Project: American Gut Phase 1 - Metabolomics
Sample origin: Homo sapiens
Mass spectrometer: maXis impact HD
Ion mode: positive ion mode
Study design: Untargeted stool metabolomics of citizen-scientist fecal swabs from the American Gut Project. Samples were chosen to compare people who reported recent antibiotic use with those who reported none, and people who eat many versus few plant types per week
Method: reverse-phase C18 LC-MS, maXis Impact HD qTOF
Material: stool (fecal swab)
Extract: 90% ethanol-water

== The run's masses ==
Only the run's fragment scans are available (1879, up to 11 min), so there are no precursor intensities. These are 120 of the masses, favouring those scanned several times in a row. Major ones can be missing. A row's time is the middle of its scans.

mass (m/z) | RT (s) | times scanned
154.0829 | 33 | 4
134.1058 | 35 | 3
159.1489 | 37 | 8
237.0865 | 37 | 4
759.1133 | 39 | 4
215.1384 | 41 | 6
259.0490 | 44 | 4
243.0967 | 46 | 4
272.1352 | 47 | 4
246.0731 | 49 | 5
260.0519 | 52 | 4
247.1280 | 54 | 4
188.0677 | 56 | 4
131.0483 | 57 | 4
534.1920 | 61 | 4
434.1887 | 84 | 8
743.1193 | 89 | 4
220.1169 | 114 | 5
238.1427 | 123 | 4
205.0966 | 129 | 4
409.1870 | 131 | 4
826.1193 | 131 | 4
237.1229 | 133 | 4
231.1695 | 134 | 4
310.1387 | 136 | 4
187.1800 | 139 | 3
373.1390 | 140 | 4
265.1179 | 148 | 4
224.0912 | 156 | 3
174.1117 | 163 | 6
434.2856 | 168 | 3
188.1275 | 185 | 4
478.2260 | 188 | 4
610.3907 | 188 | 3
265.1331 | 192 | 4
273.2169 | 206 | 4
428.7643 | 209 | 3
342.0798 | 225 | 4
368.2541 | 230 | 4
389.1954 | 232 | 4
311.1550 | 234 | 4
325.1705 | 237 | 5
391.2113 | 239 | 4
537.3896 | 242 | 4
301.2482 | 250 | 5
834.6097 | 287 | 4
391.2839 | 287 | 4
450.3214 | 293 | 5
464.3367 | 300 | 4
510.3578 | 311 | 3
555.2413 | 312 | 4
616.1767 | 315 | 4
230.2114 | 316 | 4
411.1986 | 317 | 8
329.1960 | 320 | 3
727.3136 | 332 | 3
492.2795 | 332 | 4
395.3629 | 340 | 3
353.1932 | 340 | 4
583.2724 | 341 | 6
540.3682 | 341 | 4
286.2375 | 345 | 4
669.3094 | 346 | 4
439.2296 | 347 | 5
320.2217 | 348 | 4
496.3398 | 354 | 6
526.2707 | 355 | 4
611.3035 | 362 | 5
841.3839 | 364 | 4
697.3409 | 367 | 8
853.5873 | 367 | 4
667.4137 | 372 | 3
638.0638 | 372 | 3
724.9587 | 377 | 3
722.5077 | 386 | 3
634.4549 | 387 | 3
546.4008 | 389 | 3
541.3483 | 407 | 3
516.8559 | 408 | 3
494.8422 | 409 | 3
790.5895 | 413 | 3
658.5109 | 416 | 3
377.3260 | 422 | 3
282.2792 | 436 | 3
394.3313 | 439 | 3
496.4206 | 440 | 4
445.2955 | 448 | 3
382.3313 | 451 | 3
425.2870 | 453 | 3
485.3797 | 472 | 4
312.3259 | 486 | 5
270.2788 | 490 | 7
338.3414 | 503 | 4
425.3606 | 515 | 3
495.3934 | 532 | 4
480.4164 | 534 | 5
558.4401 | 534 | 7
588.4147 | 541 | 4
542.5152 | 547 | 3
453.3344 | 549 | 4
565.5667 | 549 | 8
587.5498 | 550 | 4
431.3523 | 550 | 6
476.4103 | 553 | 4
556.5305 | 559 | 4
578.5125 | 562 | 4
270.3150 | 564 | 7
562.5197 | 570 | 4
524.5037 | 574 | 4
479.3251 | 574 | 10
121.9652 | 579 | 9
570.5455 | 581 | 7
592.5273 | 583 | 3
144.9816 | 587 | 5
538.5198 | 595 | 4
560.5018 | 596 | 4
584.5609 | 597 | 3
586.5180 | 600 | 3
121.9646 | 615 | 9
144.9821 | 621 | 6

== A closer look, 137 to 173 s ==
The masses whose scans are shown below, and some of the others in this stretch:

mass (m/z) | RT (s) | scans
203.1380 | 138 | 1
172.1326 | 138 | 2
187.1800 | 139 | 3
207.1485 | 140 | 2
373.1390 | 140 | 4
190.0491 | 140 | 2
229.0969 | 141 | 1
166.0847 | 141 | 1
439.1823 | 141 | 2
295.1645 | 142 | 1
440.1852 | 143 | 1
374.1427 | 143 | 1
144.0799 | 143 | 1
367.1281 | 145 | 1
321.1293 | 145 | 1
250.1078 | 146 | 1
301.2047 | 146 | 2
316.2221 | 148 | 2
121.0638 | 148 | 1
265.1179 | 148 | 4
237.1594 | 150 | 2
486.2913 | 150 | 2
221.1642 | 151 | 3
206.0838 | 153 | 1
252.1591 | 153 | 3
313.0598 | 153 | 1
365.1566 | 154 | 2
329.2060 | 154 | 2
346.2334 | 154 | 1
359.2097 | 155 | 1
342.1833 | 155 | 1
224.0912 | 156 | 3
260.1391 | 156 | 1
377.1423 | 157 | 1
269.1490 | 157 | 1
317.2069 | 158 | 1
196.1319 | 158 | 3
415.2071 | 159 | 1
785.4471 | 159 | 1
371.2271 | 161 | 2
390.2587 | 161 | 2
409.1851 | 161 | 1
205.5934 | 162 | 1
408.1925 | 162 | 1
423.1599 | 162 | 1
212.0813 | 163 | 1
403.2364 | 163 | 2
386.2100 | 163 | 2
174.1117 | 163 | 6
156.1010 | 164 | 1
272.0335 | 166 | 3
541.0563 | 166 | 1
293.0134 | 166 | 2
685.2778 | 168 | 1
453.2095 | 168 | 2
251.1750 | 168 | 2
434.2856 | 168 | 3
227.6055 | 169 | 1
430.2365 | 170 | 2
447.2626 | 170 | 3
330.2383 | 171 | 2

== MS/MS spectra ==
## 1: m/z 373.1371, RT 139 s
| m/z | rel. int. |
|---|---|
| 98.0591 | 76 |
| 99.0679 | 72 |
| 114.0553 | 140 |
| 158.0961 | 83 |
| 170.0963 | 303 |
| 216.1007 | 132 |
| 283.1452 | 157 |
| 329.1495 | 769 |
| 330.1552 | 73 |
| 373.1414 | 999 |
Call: Fragments with one fitting formula: 170.0963 C12H12N+, 158.0961 C11H12N+, 114.0553 C5H8NO2+. Formula: undetermined. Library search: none.

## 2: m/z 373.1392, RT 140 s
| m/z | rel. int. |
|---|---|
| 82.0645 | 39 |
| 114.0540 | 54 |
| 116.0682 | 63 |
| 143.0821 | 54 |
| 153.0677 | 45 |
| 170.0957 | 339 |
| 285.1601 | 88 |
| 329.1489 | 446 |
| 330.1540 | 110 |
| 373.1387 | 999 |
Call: Mass differences fit CO2 to 329.1489. Fragments with one fitting formula: 170.0957 C12H12N+, 114.0540 C5H8NO2+, 82.0645 C5H8N+. Formula: undetermined. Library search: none.

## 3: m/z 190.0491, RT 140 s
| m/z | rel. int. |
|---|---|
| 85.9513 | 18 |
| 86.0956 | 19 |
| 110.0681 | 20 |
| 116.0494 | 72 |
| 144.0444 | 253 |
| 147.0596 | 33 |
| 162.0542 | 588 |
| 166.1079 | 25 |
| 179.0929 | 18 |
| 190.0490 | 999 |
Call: Ion C10H8NO3+, likely [M+H]+ of C10H7NO3; structure open. This scan alone may not settle the call. (p = 0.92).
Chance of each structure for C10H7NO3 [M+H]+: Kynurenic acid, O=C(O)c1cc(=O)c2ccccc2[nH]1: 0.28; 8-hydroxy-2-quinolinecarboxylic acid, O=C(O)c1ccc2cccc(O)c2n1: 0.08; something else: 0.64
Peak formulas, by exact mass: 116.0494: C8H6N+ (loss of C2H2O3); 144.0444: C9H6NO+ (loss of CH2O2); 162.0542: C9H8NO2+ (loss of CO); 190.0490: C10H8NO3+ (precursor)

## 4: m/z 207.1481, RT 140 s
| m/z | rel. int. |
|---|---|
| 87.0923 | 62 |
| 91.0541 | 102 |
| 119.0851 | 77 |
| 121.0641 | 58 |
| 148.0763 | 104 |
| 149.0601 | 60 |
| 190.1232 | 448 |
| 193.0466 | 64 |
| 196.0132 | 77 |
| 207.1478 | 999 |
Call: Tentative composition C12H19N2O+.

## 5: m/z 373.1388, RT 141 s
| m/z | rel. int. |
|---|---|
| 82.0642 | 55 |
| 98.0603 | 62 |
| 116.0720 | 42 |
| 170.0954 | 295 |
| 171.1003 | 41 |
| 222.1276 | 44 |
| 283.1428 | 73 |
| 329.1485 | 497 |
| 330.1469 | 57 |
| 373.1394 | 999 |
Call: Mass differences fit CO2 to 329.1485. Fragments with one fitting formula: 170.0954 C12H12N+, 98.0603 C5H8NO+, 82.0642 C5H8N+. Formula: undetermined. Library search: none.

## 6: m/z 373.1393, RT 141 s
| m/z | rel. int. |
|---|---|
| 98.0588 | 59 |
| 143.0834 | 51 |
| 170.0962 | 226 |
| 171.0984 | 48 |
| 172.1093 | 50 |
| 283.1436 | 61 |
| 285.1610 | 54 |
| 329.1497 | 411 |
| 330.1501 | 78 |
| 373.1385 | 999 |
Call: Mass differences fit CO2 to 329.1497. Fragments with one fitting formula: 170.0962 C12H12N+. Tentative formulas, best first: C14H26N2NaO6S+, score 0.10. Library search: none.

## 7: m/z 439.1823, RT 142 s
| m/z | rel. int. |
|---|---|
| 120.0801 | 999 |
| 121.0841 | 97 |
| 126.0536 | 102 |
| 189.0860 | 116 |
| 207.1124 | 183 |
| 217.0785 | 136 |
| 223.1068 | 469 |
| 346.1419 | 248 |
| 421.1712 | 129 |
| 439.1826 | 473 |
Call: Ion C19H27N4O8+, likely [M+H]+ of C19H26N4O8; structure open. (p = 0.94). Class: Polypeptides.
Chance of each structure for C19H26N4O8 [M+H]+: NC(CCC(=O)O)C(=O)NC(CO)C(=O)NC(Cc1ccccc1)C(=O)NCC(=O)O (in silico): 0.22; something else: 0.78
Peak formulas, by exact mass: 120.0801: C8H10N+; 126.0536: C6H8NO2+; 189.0860: C7H13N2O4+; 207.1124: C11H15N2O2+; 223.1068: C11H15N2O3+; 421.1712: C19H25N4O7+ (loss of H2O); 439.1826: C19H27N4O8+ (precursor)

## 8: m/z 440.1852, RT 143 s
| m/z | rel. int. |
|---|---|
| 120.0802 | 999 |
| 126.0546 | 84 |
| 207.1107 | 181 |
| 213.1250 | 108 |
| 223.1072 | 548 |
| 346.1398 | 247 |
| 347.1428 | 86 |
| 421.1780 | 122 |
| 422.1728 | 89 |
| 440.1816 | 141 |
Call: Ion C19H27N4O8+, likely [M+H]+ of C19H26N4O8; structure open. (p = 0.90) Class: Polypeptides. What was isolated is the M+1 isotope of that ion.

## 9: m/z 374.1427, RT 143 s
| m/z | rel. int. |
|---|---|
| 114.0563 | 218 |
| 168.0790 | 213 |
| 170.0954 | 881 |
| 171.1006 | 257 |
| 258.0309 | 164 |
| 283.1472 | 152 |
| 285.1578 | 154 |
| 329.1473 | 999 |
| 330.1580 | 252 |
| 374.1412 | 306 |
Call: Fragments with one fitting formula: 170.0954 C12H12N+. Formula: undetermined. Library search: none.

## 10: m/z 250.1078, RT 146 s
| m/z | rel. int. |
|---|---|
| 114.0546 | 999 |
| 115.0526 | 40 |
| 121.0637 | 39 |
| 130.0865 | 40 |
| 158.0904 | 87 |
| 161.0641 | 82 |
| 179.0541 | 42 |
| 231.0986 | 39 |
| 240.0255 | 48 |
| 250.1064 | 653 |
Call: Tentative formulas, best first: C13H16NO4+, score 0.57. If right, neutral C13H15NO4, [M+H]+. If C13H16NO4+: assigned ions: 130.0865 C6H12NO2+, 115.0526 C9H7+, 114.0546 C5H8NO2+. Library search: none.

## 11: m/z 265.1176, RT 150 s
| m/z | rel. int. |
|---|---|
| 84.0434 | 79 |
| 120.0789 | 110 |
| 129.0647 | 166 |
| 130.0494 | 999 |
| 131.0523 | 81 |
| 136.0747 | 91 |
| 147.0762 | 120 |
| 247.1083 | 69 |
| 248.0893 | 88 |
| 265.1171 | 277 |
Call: Neutral formula C13H16N2O4 ([M+H]+); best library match Phenylacetylglutamine, SMILES NC(=O)CCC(NC(=O)Cc1ccccc1)C(=O)O. Class: Organic acids and derivatives / Carboxylic acids and derivatives.
Peak formulas, by exact mass: 84.0434: C4H6NO+ (loss of C9H11NO3); 129.0647: C5H9N2O2+ (loss of C8H8O2); 130.0494: C5H8NO3+ (*C(CCC(N)=O)C(=O)O); 136.0747: C8H10NO+ (*NC(=O)Cc1ccccc1); 147.0762: C5H11N2O3+ (*NC(CCC(N)=O)C(=O)O); 248.0893: C13H14NO4+ (loss of NH3); 265.1171: C13H17N2O4+ (precursor)

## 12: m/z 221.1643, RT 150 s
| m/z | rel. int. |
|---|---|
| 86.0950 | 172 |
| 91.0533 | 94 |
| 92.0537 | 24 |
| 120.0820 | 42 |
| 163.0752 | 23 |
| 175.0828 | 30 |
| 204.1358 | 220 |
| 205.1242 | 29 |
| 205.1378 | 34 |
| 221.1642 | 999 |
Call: Composition C13H21N2O+; not identified further. This scan alone may not settle the call.

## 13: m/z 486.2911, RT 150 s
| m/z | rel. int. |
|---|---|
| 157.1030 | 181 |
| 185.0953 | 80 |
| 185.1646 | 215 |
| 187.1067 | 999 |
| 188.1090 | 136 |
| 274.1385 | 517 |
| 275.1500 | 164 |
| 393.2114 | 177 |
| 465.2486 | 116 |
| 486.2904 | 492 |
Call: Tentative composition C22H40N5O7+. (p = 0.77).
Chance of each structure for C22H39N5O7 [M+H]+: CC(C)CC(NC(=O)C(N)C(C)C)C(=O)NC(CO)C(=O)N1CCCC1C(=O)NC(C)C(=O)O: 0.15; something else: 0.85
Peak formulas, by exact mass: 185.0953: C13H13O+; 185.1646: C10H21N2O+; 187.1067: C8H15N2O3+; 274.1385: C11H20N3O5+; 275.1500: C16H21NO3+•; 393.2114: C19H29N4O5+; 486.2904: C22H40N5O7+ (precursor)

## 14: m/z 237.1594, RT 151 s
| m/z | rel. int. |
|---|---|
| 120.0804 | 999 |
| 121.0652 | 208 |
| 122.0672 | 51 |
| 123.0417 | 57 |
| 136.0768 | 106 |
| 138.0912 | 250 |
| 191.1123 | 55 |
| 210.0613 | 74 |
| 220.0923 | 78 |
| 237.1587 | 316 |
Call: Composition C13H21N2O2+; not identified further. (p = 0.91).
Peak formulas, by exact mass: 120.0804: C8H10N+ (loss of C5H11NO2); 138.0912: C8H12NO+ (loss of C5H9NO); 237.1587: C13H21N2O2+ (precursor)

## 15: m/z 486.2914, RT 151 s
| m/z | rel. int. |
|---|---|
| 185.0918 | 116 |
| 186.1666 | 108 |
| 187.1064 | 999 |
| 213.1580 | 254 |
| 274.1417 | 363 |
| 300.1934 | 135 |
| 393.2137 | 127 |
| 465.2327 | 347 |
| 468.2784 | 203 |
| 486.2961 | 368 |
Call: Tentative composition C22H40N5O7+. (p = 0.71).
Peak formulas, by exact mass: 185.0918: C8H13N2O3+; 187.1064: C8H15N2O3+; 213.1580: C11H21N2O2+; 300.1934: C19H26NO2+; 468.2784: C22H38N5O6+ (loss of H2O)

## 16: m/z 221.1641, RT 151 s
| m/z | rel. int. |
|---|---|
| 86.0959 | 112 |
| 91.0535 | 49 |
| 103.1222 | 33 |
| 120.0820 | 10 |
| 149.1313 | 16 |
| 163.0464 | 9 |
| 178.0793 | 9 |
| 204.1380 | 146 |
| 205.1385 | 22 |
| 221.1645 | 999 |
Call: Ion C13H21N2O+, likely [M+H]+ of C13H20N2O; structure open. (p = 0.96). Class: Benzene and substituted derivatives.
Chance of each structure for C13H20N2O [M+H]+: N-(5-aminopentyl)-2-phenylacetamide, NCCCCCNC(=O)Cc1ccccc1 (in silico): 0.23; something else: 0.77
Peak formulas, by exact mass: 86.0959: C5H12N+ (loss of C8H9NO); 91.0535: C7H7+ (loss of C6H14N2O); 103.1222: C5H15N2+ (loss of C8H6O); 149.1313: C11H17+ (loss of C2H4N2O); 204.1380: C13H18NO+ (loss of NH3); 221.1645: C13H21N2O+ (precursor)

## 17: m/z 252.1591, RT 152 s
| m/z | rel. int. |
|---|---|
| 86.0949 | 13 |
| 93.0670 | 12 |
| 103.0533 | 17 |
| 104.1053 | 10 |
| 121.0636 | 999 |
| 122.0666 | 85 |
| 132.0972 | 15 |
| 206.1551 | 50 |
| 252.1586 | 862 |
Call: Composition C14H22NO3+; not identified further. (p = 0.99). Class: Carboxylic acids and derivatives.
Peak formulas, by exact mass: 121.0636: C8H9O+ (loss of C6H13NO2); 252.1586: C14H22NO3+ (precursor)

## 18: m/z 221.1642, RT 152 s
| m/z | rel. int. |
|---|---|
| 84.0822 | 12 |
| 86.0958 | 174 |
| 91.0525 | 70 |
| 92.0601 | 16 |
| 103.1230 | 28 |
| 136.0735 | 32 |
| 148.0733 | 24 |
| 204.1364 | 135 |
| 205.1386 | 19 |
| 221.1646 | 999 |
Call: Ion C13H21N2O+, likely [M+H]+ of C13H20N2O; structure open. This scan alone may not settle the call. (p = 0.87).
Chance of each structure for C13H20N2O [M+H]+: prilocaine, CCCNC(C)C(=O)Nc1ccccc1C: 0.09; N-(5-aminopentyl)-2-phenylacetamide, NCCCCCNC(=O)Cc1ccccc1 (in silico): 0.05; N-(5-aminopentan-2-yl)-2-phenylacetamide, CC(CCCN)NC(=O)Cc1ccccc1: 0.03; something else: 0.83
Peak formulas, by exact mass: 86.0958: C5H12N+ (loss of C8H9NO); 103.1230: C5H15N2+ (loss of C8H6O); 204.1364: C13H18NO+ (loss of NH3); 221.1646: C13H21N2O+ (precursor)

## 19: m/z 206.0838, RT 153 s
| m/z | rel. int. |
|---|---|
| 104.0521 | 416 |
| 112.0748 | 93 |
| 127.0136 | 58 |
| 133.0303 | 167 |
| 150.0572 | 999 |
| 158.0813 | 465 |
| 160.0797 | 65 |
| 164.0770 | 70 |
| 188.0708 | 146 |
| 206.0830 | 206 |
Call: Tentatively N-propanoyl-methionine, CCC(=O)NC(CCSC)C(=O)O (C8H15NO3S, [M+H]+). (p = 0.69). Class: Carboxylic acids and derivatives. This scan alone may not settle the call.
Chance of each structure for C8H15NO3S [M+H]+: N-propanoyl-methionine, CCC(=O)NC(CCSC)C(=O)O: 0.69; something else: 0.31
Peak formulas, by exact mass: 104.0521: C4H10NS+ (loss of C4H6O3); 112.0748: C6H10NO+ (loss of C2H6O2S); 133.0303: C5H9O2S+ (loss of C3H7NO); 150.0572: C5H12NO2S+ (loss of C3H4O); 158.0813: C7H12NO3+ (loss of CH4S); 206.0830: C8H16NO3S+ (precursor)

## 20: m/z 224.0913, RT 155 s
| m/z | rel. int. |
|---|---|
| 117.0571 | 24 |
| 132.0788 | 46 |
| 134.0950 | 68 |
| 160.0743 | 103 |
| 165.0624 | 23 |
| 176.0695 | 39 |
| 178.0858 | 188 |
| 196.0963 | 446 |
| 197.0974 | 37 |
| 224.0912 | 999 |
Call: Ion C11H14NO4+, likely [M+H]+ of C11H13NO4; structure open. (p = 0.83).
Peak formulas, by exact mass: 134.0950: C9H12N+ (loss of C2H2O4); 160.0743: C10H10NO+ (loss of CH2O2 + H2O); 176.0695: C10H10NO2+ (loss of CH4O2); 178.0858: C10H12NO2+ (loss of CH2O2); 196.0963: C10H14NO3+ (loss of CO); 224.0912: C11H14NO4+ (precursor)

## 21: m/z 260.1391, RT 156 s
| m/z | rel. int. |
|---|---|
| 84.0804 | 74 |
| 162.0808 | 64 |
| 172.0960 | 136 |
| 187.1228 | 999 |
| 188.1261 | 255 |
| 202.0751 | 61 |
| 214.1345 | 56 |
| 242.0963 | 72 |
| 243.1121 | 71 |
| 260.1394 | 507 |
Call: Tentative composition C14H18N3O2+. (p = 0.54).
Peak formulas, by exact mass: 84.0804: C5H10N+ (loss of C9H8N2O2); 187.1228: C12H15N2+ (loss of C2H3NO2); 243.1121: C14H15N2O2+ (loss of NH3); 260.1394: C14H18N3O2+ (precursor)

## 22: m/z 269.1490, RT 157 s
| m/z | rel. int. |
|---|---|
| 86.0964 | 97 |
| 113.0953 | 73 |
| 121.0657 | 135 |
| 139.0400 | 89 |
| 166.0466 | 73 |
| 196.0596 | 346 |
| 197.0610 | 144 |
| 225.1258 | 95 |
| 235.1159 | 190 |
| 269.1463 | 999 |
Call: Tentative composition C13H21N2O4+.

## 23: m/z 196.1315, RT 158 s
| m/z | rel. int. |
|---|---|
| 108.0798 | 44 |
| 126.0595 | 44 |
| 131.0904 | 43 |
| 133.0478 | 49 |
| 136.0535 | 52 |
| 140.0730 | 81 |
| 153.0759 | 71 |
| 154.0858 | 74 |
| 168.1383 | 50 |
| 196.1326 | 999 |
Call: Composition C11H18NO2+; not identified further. This scan alone may not settle the call.

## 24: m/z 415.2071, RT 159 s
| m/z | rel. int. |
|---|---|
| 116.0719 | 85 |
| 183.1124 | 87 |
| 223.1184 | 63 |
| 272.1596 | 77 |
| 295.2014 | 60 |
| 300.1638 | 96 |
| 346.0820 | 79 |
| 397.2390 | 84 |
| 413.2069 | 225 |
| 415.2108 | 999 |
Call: Formula: undetermined. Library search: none.

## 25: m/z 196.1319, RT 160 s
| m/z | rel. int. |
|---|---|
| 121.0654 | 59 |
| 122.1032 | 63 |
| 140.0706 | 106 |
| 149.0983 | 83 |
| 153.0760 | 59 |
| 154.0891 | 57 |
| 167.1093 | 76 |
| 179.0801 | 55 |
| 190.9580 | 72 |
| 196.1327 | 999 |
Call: Composition C11H18NO2+; not identified further. This scan alone may not settle the call.

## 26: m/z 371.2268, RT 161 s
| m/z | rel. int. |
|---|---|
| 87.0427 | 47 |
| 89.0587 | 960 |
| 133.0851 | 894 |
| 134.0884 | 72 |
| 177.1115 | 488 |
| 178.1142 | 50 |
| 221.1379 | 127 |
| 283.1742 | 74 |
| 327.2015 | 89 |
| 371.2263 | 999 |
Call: Composition C16H35O9+; not identified further. (p = 0.99). Class: Organooxygen compounds.
Peak formulas, by exact mass: 87.0427: C4H7O2+; 89.0587: C4H9O2+; 133.0851: C6H13O3+; 221.1379: C10H21O5+ (loss of C6H14O4); 283.1742: C12H27O7+ (loss of C4H8O2); 327.2015: C14H31O8+ (loss of C2H4O); 371.2263: C16H35O9+ (precursor)

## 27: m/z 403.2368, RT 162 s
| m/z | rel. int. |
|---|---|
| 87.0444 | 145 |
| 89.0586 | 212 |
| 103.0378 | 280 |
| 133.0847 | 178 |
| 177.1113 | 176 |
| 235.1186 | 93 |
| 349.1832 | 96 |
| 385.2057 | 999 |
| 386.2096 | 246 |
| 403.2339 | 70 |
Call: Probably not a sample metabolite as such: magnesium adduct ion, MgC14H36N4O6Na+. (p = 0.73)

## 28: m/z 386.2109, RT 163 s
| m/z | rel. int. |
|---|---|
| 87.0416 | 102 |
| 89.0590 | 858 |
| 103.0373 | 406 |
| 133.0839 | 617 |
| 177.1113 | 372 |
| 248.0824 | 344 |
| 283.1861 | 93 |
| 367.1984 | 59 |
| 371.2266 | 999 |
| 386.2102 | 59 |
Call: Probably not a sample metabolite as such: magnesium adduct ion, MgC13H34N2O9+. This scan alone may not settle the call. (p = 0.71)

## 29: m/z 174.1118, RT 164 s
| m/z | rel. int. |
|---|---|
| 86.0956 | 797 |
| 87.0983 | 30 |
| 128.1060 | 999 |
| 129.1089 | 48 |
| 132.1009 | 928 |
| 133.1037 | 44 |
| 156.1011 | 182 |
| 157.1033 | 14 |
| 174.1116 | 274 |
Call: N-acetyl-l-leucine, C8H15NO3, [M+H]+, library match (level 2). SMILES CC(=O)NC(CC(C)C)C(=O)O No standard was run, so an isomer is possible. Compound class: Organic acids and derivatives / Carboxylic acids and derivatives.
Peak formulas, by exact mass: 86.0956: C5H12N+ (loss of C3H4O3); 128.1060: C7H14NO+ (loss of CH2O2); 132.1009: C6H14NO2+ (loss of C2H2O); 156.1011: C8H14NO2+ (loss of H2O); 174.1116: C8H16NO3+ (precursor)

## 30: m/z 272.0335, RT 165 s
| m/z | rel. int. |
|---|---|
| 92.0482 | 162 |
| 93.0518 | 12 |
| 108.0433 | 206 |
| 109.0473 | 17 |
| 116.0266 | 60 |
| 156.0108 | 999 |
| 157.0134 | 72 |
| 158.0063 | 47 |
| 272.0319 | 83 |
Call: Tentatively sulfamethizole, Cc1nnc(NS(=O)(=O)c2ccc(N)cc2)s1 (C9H10N4O2S2, [M+H]+). What was isolated is the M+1 isotope of that ion. (p = 0.58)

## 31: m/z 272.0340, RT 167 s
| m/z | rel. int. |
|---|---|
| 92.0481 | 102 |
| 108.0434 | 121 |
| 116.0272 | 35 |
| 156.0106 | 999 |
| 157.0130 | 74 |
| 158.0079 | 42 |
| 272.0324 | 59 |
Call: Likely sulfamethizole, Cc1nnc(NS(=O)(=O)c2ccc(N)cc2)s1 (C9H10N4O2S2, [M+H]+). What was isolated is the M+1 isotope of that ion. (p = 0.72)

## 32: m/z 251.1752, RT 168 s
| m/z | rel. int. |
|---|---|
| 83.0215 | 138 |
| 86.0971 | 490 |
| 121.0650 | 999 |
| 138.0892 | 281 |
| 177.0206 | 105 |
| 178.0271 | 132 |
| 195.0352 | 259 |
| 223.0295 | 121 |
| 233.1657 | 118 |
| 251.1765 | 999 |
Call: Fragments with one fitting formula: 121.0650 C8H9O+. Formula: undetermined. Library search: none.

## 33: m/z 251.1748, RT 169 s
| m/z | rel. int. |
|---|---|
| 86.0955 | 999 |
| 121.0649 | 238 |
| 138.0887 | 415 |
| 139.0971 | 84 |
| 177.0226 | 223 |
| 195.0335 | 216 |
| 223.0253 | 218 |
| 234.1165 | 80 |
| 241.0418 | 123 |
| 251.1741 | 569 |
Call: Ion C14H23N2O2+, likely [M+H]+ of C14H22N2O2; structure open. (p = 0.70). Class: Carboxylic acids and derivatives.
Peak formulas, by exact mass: 86.0955: C5H12N+ (loss of C9H11NO2); 121.0649: C8H9O+ (loss of C6H14N2O); 251.1741: C14H23N2O2+ (precursor)

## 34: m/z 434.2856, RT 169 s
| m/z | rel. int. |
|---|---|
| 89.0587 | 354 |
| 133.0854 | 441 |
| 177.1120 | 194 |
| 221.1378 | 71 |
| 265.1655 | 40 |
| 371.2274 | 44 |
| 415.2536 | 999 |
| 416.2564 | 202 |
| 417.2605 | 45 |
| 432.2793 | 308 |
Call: Fragments with one fitting formula: 133.0854 C6H13O3+, 89.0587 C4H9O2+. Formula: undetermined. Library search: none.

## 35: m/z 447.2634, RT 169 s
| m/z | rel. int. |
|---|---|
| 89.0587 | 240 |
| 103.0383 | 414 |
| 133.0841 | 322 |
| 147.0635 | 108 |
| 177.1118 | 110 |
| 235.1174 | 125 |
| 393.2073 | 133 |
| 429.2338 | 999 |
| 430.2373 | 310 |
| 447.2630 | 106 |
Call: Fragments with one fitting formula: 103.0383 C4H7O3+, 89.0587 C4H9O2+. Formula: undetermined. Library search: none.

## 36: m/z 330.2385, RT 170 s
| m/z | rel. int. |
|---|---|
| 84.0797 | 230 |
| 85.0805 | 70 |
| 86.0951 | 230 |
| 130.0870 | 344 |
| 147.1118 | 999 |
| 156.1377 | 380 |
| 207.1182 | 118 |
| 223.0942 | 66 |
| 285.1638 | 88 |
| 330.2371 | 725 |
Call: Tentative composition C16H32N3O4+. (p = 0.69).
Peak formulas, by exact mass: 84.0797: C5H10N+; 86.0951: C5H12N+; 147.1118: C6H15N2O2+ (loss of C10H17NO2); 156.1377: C9H18NO+ (loss of C7H14N2O3); 330.2371: C16H32N3O4+ (precursor)

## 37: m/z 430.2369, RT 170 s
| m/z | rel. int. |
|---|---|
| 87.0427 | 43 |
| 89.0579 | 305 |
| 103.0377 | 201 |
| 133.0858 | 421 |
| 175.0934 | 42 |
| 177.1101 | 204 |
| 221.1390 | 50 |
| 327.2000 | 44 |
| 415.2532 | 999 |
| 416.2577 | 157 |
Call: Fragments with one fitting formula: 133.0858 C6H13O3+, 103.0377 C4H7O3+. Formula: undetermined. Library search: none.

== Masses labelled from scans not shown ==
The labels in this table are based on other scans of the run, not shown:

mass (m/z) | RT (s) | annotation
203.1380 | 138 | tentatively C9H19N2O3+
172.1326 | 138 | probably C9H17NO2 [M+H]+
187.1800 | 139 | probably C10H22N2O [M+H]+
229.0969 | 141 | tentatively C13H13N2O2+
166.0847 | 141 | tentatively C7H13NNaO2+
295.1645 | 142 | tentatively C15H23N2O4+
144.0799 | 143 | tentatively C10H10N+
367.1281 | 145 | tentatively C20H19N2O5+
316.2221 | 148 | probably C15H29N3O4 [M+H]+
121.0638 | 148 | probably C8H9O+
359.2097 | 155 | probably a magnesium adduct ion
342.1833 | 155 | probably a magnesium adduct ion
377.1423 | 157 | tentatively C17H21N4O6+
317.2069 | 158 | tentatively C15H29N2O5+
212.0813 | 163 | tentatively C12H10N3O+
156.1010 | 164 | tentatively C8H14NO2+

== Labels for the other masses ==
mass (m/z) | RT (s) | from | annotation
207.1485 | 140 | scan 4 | tentatively C12H19N2O+
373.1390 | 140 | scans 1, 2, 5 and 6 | not assigned
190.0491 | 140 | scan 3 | probably C10H7NO3 [M+H]+
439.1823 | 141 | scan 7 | probably C19H26N4O8 [M+H]+
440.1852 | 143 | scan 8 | perhaps an isotope peak of C19H27N4O8+
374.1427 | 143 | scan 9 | not assigned
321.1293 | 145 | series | likely a PEG-type polymer or detergent, in a series 44.026 Da apart in neutral mass
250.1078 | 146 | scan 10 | not assigned
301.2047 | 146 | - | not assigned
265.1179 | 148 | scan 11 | putatively Phenylacetylglutamine, C13H16N2O4 [M+H]+
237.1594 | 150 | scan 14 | C13H21N2O2+
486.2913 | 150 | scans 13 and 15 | tentatively C22H40N5O7+
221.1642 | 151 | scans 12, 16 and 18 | probably C13H20N2O [M+H]+
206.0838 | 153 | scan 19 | tentatively N-propanoyl-methionine, C8H15NO3S [M+H]+
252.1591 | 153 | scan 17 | C14H22NO3+
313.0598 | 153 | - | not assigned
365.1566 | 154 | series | likely a PEG-type polymer or detergent, in a series 44.026 Da apart in neutral mass
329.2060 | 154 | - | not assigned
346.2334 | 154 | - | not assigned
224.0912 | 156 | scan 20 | probably C11H13NO4 [M+H]+
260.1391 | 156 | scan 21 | tentatively C14H18N3O2+
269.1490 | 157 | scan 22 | tentatively C13H21N2O4+
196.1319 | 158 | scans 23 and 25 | probably C11H18NO2+
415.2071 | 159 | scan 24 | not assigned
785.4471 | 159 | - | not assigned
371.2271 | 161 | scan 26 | C16H35O9+
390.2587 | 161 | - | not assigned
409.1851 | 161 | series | likely a PEG-type polymer or detergent, in a series 44.026 Da apart in neutral mass
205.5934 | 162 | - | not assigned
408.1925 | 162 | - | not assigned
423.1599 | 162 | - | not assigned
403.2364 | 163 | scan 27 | probably a magnesium adduct ion
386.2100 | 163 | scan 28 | probably a magnesium adduct ion
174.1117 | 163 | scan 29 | putatively N-acetyl-l-leucine or an isomer, C8H15NO3 [M+H]+
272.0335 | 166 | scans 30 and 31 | perhaps an isotope peak of C9H11N4O2S2+
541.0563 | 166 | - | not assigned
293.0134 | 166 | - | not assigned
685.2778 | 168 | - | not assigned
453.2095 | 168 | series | likely a PEG-type polymer or detergent, in a series 44.026 Da apart in neutral mass
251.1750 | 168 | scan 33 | probably C14H22N2O2 [M+H]+
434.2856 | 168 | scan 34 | not assigned
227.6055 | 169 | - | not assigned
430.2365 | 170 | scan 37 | not assigned
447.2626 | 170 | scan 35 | not assigned
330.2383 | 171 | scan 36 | tentatively C16H32N3O4+